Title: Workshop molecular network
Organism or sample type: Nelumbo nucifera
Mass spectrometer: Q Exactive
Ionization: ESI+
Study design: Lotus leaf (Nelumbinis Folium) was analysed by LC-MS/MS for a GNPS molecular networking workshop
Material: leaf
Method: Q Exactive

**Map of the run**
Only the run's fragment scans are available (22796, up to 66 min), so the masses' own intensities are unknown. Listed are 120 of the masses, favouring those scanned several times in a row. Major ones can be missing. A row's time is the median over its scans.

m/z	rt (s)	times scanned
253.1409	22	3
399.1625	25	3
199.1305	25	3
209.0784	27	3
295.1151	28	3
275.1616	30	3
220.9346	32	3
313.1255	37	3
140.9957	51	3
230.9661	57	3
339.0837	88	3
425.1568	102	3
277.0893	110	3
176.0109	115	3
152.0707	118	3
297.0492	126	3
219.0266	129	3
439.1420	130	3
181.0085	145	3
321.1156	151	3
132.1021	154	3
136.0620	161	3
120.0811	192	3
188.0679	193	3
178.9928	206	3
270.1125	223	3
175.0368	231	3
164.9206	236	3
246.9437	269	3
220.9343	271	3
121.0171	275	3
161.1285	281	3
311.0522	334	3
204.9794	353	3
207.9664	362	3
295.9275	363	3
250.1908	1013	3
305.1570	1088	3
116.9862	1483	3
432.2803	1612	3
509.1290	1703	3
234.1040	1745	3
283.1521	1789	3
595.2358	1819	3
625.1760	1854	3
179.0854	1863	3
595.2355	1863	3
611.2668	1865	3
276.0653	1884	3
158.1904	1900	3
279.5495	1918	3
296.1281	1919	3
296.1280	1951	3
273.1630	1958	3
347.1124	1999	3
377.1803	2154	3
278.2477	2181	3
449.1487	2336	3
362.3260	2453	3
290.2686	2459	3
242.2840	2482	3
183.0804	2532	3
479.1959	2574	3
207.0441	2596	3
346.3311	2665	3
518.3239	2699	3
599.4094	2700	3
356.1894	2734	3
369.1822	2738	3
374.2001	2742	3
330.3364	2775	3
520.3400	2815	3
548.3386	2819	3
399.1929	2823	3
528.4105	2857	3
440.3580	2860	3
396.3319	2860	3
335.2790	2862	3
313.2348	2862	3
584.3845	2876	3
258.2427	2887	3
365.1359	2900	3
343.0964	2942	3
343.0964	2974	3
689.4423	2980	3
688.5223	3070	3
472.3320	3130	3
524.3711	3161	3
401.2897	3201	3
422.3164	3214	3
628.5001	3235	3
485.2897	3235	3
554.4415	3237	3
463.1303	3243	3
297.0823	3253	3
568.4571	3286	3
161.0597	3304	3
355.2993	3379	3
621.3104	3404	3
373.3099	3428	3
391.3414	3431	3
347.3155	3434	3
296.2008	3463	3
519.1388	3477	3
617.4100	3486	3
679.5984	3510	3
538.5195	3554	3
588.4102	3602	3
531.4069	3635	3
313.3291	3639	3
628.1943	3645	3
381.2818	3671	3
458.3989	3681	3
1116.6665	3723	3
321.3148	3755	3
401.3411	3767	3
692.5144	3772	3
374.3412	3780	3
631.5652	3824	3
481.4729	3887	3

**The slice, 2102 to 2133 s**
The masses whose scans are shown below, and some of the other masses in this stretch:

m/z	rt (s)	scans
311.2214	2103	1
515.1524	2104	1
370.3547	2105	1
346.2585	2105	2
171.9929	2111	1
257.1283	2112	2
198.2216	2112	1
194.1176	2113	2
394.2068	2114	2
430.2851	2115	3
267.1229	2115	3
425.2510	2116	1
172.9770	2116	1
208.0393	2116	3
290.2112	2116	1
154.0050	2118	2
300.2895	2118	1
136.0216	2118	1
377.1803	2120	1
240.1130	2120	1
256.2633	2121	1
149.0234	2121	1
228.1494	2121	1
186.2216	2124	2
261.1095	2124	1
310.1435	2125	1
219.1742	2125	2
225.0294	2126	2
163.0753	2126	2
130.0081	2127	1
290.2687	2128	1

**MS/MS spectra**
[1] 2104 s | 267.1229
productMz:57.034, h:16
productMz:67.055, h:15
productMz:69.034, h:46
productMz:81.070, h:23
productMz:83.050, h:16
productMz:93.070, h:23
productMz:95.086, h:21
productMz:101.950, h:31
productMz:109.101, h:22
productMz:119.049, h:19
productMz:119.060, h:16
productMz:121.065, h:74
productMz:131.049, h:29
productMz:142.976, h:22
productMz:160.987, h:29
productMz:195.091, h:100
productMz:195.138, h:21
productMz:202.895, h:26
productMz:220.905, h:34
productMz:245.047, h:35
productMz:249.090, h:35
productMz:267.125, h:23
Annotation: Ion C14H19O5+, likely [M+H]+ of C14H18O5; structure open. Confidence 0.79.
Peak formulas, by exact mass: m/z 57.034 C3H5O+; m/z 67.055 C5H7+; m/z 69.034 C4H5O+; m/z 81.070 C6H9+; m/z 83.050 C5H7O+; m/z 93.070 C7H9+; m/z 95.086 C7H11+; m/z 109.101 C8H13+; m/z 119.049 C8H7O+; m/z 121.065 C8H9O+; m/z 131.049 C9H7O+; m/z 195.138 C12H19O2+; m/z 267.125 C14H19O5+ (precursor)

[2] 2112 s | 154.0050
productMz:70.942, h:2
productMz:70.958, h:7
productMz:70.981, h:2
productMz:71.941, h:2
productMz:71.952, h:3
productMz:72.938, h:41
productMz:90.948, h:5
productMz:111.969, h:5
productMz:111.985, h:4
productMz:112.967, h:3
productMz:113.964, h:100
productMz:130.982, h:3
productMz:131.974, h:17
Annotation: Reads as inorganic or metal-containing ion. Confidence 0.80.

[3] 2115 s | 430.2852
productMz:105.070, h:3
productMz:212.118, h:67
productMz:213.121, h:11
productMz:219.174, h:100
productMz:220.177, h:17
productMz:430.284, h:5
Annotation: Tentative composition C28H36N3O+. Confidence 0.63.
Peak formulas, by exact mass: m/z 212.118 C13H14N3+; m/z 219.174 C15H23O+; m/z 430.284 C28H36N3O+ (precursor)
Structure candidates for C28H35N3O [M+H]+, most likely first: CC(C)(C)c1cc(CNC(=Nc2ccccc2)Nc2ccccc2)cc(C(C)(C)C)c1O (in silico): 13%; something else: 87%

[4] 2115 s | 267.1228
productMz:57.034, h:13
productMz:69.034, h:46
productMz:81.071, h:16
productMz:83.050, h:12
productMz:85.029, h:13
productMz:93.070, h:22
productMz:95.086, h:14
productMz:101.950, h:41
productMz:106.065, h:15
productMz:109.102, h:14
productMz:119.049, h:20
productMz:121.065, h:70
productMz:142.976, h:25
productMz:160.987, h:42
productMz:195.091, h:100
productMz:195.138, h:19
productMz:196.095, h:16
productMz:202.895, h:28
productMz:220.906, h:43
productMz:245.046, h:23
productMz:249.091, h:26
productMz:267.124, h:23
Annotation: Composition C14H19O5+; not identified further. This scan alone may not settle the call. Much of the strong signal is not assigned to this ion.

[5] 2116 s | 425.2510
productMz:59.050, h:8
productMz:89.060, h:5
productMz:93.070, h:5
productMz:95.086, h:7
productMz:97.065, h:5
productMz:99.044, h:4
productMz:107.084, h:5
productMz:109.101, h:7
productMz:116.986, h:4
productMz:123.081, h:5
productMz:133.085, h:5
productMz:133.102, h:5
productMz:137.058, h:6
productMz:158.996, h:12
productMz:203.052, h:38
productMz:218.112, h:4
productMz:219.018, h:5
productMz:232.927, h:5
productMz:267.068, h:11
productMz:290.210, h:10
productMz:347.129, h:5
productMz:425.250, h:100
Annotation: Tentative composition C21H38NaO7+. Confidence 0.64.
Peak formulas, by exact mass: m/z 59.050 C3H7O+; m/z 89.060 C4H9O2+; m/z 93.070 C7H9+; m/z 95.086 C7H11+; m/z 97.065 C6H9O+; m/z 99.044 C5H7O2+; m/z 109.101 C8H13+; m/z 123.081 C8H11O+; m/z 133.085 C6H13O3+; m/z 133.102 C10H13+; m/z 203.052 C6H12NaO6+; m/z 425.250 C21H38NaO7+ (precursor)

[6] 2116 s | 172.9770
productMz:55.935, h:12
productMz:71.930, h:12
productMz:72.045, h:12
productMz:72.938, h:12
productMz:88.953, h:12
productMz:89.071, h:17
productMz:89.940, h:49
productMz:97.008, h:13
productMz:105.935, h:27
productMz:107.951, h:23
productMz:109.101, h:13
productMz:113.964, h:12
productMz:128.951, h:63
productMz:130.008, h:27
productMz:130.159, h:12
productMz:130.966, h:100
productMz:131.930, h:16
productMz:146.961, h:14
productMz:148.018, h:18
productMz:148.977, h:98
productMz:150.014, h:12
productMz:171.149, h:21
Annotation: Reads as inorganic or metal-containing ion. Confidence 0.80.

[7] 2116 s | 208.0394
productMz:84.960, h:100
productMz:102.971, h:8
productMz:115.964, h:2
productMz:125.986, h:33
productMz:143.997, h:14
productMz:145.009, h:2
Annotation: Reads as inorganic or metal-containing ion. Confidence 0.80.

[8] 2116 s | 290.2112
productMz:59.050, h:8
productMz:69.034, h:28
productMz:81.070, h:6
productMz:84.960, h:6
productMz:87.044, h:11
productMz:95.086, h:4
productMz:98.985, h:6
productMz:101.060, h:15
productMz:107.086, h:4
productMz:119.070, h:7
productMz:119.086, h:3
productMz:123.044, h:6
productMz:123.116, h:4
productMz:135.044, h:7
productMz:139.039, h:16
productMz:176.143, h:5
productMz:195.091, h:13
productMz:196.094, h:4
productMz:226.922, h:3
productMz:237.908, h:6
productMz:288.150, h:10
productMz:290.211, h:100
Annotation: Composition C18H28NO2+; not identified further. Confidence 0.98.
Peak formulas, by exact mass: m/z 59.050 C3H7O+; m/z 69.034 C4H5O+; m/z 81.070 C6H9+; m/z 87.044 C4H7O2+; m/z 95.086 C7H11+; m/z 101.060 C5H9O2+; m/z 107.086 C8H11+; m/z 119.086 C9H11+; m/z 123.044 C7H7O2+; m/z 123.116 C9H15+; m/z 135.044 C8H7O2+; m/z 176.143 C12H18N+; m/z 290.211 C18H28NO2+ (precursor)

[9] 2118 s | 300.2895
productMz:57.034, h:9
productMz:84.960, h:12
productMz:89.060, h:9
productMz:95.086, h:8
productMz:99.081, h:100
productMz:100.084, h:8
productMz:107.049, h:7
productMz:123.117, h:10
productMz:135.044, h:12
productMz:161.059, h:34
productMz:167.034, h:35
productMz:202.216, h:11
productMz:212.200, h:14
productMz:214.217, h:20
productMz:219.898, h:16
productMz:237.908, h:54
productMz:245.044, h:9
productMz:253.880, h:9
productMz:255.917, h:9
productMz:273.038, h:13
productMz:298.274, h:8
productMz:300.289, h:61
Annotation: Tentative composition C18H38NO2+.

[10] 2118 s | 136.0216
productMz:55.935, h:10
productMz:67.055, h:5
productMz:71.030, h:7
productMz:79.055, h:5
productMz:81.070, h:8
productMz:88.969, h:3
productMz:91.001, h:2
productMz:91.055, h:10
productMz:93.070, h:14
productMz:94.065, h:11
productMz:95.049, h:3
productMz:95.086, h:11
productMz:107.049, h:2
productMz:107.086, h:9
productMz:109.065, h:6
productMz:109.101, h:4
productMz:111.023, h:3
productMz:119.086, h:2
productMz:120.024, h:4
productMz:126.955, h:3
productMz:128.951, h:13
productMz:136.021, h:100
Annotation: Tentative composition C7H6NS+. The call may need more than this one scan.

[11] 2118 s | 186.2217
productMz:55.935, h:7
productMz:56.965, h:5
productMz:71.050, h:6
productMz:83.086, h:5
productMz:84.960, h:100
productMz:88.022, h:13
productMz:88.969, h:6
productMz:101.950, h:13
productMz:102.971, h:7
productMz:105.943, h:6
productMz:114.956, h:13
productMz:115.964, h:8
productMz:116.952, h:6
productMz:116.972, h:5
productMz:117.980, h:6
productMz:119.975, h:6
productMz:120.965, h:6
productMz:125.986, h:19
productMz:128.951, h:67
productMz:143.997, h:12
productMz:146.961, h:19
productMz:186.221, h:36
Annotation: Composition C12H28N+; not identified further. May be an in-source fragment. Much of the strong signal is not assigned to this ion.

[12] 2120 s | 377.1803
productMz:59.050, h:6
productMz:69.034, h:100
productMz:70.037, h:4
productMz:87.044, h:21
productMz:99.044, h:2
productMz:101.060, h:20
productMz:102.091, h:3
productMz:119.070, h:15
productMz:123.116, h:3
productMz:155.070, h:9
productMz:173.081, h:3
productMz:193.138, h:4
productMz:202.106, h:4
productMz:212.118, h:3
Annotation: Ion C17H29O9+, likely [M+H]+ of C17H28O9; structure open. Confidence 0.95. Class: Carboxylic acids and derivatives.
Peak formulas, by exact mass: m/z 59.050 C3H7O+; m/z 69.034 C4H5O+; m/z 87.044 C4H7O2+; m/z 101.060 C5H9O2+; m/z 119.070 C5H11O3+; m/z 155.070 C8H11O3+
Structure candidates for C17H28O9 [M+H]+, most likely first: COC(=O)CC(C)OC(=O)CC(C)OC(=O)CC(C)OC(=O)CC(C)O (in silico): 15%; COC(C)CC(=O)OC(C)CC(=O)OC(C)CC(=O)OC(C)CC(=O)O (in silico): 3%; something else: 82%

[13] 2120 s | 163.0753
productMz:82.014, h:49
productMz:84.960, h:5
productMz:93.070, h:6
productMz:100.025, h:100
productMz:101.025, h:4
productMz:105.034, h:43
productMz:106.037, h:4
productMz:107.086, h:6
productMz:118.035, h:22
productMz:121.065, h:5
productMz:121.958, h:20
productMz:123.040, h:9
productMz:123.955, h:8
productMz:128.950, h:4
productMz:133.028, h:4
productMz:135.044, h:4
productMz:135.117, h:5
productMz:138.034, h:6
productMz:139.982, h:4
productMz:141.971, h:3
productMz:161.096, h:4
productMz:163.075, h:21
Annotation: Tentative composition C10H11O2+. The call may need more than this one scan. Much of the strong signal is not assigned to this ion.

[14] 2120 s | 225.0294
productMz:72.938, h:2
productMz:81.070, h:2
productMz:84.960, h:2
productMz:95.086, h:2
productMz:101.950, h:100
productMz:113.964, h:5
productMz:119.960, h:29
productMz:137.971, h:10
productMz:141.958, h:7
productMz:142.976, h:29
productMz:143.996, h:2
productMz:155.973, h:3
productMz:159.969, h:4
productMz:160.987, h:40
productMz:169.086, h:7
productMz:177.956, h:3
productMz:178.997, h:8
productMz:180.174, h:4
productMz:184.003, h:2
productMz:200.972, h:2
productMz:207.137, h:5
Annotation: Reads as inorganic or metal-containing ion. Confidence 0.80.

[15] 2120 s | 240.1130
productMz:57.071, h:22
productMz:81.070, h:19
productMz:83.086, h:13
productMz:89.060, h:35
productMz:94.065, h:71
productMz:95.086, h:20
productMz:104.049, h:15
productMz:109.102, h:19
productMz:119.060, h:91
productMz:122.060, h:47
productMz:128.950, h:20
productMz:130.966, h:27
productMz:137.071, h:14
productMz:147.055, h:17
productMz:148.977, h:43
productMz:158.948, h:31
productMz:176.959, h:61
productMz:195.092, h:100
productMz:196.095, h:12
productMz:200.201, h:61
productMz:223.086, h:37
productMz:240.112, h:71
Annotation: Ion C14H14N3O+, likely [M+H]+ of C14H13N3O; structure open. Confidence 0.77.
Peak formulas, by exact mass: m/z 57.071 C4H9+; m/z 81.070 C6H9+; m/z 94.065 C6H8N+; m/z 104.049 C7H6N+; m/z 119.060 C7H7N2+; m/z 122.060 C7H8NO+; m/z 137.071 C7H9N2O+; m/z 147.055 C8H7N2O+; m/z 195.092 C13H11N2+; m/z 223.086 C14H11N2O+; m/z 240.112 C14H14N3O+ (precursor)

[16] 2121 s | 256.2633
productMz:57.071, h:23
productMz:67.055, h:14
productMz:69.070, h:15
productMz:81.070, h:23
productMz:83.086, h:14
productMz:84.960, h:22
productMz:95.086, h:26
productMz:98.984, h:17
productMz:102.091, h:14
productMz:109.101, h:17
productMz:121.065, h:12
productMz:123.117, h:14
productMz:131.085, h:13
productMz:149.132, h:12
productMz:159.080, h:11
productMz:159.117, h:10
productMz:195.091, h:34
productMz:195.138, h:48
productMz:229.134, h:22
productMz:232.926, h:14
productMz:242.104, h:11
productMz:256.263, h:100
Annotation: Tentative composition C16H34NO+. The call may need more than this one scan.

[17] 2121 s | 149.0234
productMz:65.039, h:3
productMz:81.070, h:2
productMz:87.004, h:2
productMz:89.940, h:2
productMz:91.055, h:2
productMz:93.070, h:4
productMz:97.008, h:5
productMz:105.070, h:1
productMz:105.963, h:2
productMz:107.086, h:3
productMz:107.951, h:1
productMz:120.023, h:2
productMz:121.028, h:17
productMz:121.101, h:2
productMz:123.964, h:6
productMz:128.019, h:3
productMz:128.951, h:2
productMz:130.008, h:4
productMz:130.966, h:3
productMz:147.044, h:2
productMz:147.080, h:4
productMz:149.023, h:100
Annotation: Composition C8H5O3+; not identified further.

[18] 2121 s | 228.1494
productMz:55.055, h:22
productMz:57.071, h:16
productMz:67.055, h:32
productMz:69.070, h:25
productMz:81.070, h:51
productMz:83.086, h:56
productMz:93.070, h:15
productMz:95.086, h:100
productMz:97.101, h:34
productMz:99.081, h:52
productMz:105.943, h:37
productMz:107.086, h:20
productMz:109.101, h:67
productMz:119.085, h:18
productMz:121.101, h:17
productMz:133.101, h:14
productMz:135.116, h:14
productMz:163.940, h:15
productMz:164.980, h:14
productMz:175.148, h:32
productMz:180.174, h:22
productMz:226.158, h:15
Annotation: Tentative composition C14H18N3+. Confidence 0.76.
Peak formulas, by exact mass: m/z 55.055 C4H7+; m/z 57.071 C4H9+; m/z 67.055 C5H7+; m/z 69.070 C5H9+; m/z 81.070 C6H9+; m/z 83.086 C6H11+; m/z 93.070 C7H9+; m/z 95.086 C7H11+; m/z 97.101 C7H13+; m/z 107.086 C8H11+; m/z 109.101 C8H13+; m/z 119.085 C9H11+; m/z 121.101 C9H13+; m/z 133.101 C10H13+; m/z 135.116 C10H15+

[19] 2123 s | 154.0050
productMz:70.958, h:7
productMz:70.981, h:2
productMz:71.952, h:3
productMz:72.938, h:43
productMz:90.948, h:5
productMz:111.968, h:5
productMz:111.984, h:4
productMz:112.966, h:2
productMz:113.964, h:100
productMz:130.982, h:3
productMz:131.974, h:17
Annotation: Reads as inorganic or metal-containing ion. Confidence 0.80.

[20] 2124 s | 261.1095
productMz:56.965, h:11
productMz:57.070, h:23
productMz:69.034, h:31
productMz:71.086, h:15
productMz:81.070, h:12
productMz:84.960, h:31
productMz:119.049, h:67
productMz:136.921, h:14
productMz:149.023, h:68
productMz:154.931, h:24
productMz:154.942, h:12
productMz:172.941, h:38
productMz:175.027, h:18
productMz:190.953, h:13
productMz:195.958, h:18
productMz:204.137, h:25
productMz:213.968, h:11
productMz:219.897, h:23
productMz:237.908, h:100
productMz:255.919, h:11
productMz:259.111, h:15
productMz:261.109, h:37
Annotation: Tentative composition C13H18NaO4+. Much of the strong signal is not assigned to this ion.

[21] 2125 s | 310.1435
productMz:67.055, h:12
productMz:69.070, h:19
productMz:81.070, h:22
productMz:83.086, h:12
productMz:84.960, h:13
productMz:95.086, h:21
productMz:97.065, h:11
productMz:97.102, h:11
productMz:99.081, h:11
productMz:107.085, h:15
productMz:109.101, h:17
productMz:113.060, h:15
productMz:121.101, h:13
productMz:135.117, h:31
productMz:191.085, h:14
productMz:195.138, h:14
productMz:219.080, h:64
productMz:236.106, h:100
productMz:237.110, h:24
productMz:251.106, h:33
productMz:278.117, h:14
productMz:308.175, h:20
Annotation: Tentative composition C19H20NO3+. Confidence 0.58.
Peak formulas, by exact mass: m/z 67.055 C5H7+; m/z 69.070 C5H9+; m/z 81.070 C6H9+; m/z 83.086 C6H11+; m/z 95.086 C7H11+; m/z 97.065 C6H9O+; m/z 97.102 C7H13+; m/z 99.081 C6H11O+; m/z 107.085 C8H11+; m/z 109.101 C8H13+; m/z 113.060 C6H9O2+; m/z 121.101 C9H13+; m/z 135.117 C10H15+; m/z 191.085 C15H11+; m/z 219.080 C16H11O+; m/z 236.106 C16H14NO+

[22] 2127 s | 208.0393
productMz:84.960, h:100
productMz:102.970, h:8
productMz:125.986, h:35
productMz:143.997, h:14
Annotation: Reads as inorganic or metal-containing ion. Confidence 0.80.

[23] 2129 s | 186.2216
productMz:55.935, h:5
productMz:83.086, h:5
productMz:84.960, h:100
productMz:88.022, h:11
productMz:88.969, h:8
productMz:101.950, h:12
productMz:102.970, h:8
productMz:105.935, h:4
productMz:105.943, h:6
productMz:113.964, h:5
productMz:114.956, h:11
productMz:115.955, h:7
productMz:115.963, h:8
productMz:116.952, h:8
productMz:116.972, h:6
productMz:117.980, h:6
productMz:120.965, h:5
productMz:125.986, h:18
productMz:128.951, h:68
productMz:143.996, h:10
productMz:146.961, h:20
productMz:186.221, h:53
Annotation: Reads as inorganic or metal-containing ion. Confidence 0.80.

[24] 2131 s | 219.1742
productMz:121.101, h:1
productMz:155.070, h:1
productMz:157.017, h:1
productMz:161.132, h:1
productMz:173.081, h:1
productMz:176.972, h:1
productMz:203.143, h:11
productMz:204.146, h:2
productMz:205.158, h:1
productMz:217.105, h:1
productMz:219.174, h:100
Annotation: Composition C15H23O+; not identified further. Confidence 1.00.
Peak formulas, by exact mass: m/z 121.101 C9H13+; m/z 161.132 C12H17+; m/z 203.143 C14H19O+; m/z 205.158 C14H21O+; m/z 219.174 C15H23O+ (precursor)
Structure candidates for C15H24O2 [M+H-H2O]+, most likely first: 3,5-Di-tert-butyl-4-hydroxybenzyl alcohol, CC(C)(C)c1cc(CO)cc(C(C)(C)C)c1O: 29%; 2,6-di-tert-butyl-4-methoxyphenol, COc1cc(C(C)(C)C)c(O)c(C(C)(C)C)c1: 5%; something else: 66%

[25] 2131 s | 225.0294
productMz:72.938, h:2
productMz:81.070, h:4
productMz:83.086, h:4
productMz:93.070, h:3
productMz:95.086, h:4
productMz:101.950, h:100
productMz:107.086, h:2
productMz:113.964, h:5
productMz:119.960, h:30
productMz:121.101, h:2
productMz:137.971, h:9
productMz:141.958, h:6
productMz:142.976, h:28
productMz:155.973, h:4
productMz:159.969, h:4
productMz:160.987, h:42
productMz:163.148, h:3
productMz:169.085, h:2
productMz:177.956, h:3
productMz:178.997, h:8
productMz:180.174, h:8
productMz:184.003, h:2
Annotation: Reads as inorganic or metal-containing ion. Confidence 0.80.

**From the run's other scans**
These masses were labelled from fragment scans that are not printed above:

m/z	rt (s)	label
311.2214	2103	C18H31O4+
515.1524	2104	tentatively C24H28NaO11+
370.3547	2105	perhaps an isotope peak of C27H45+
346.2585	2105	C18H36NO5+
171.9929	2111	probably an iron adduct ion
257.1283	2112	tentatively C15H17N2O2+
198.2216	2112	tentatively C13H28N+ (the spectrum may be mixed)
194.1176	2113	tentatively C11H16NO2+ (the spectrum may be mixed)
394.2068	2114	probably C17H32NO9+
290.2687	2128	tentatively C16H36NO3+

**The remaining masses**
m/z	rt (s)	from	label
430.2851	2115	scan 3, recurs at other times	tentatively C28H36N3O+ (perhaps background, or a peak's tail)
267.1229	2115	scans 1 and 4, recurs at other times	probably C14H18O5 [M+H]+ (perhaps background, or a peak's tail)
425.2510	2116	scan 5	tentatively C21H38NaO7+
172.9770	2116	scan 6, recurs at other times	probably an inorganic or metal-containing ion (perhaps background, or a peak's tail)
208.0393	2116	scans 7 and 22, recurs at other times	probably an inorganic or metal-containing ion (perhaps background, or a peak's tail)
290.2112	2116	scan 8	C18H28NO2+
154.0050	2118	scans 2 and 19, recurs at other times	probably an inorganic or metal-containing ion (perhaps background, or a peak's tail)
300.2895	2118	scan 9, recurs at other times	tentatively C18H38NO2+ (perhaps background, or a peak's tail)
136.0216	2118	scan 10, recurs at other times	tentatively C7H6NS+ (perhaps background, or a peak's tail)
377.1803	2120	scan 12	probably C17H28O9 [M+H]+
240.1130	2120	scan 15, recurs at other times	probably C14H13N3O [M+H]+ (perhaps background, or a peak's tail)
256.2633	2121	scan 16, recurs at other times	tentatively C16H34NO+ (perhaps background, or a peak's tail)
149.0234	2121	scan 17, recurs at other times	probably C8H5O3+ (perhaps background, or a peak's tail)
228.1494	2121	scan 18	tentatively C14H18N3+
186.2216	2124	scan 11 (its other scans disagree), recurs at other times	probably C12H28N+ (the spectrum may be mixed) (perhaps background, or a peak's tail)
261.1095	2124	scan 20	tentatively C13H18NaO4+ (the spectrum may be mixed)
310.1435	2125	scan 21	tentatively C19H20NO3+
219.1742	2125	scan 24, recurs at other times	C15H23O+ (perhaps background, or a peak's tail)
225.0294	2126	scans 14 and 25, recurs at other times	probably an inorganic or metal-containing ion (perhaps background, or a peak's tail)
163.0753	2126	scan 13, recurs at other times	tentatively C10H11O2+ (the spectrum may be mixed) (perhaps background, or a peak's tail)
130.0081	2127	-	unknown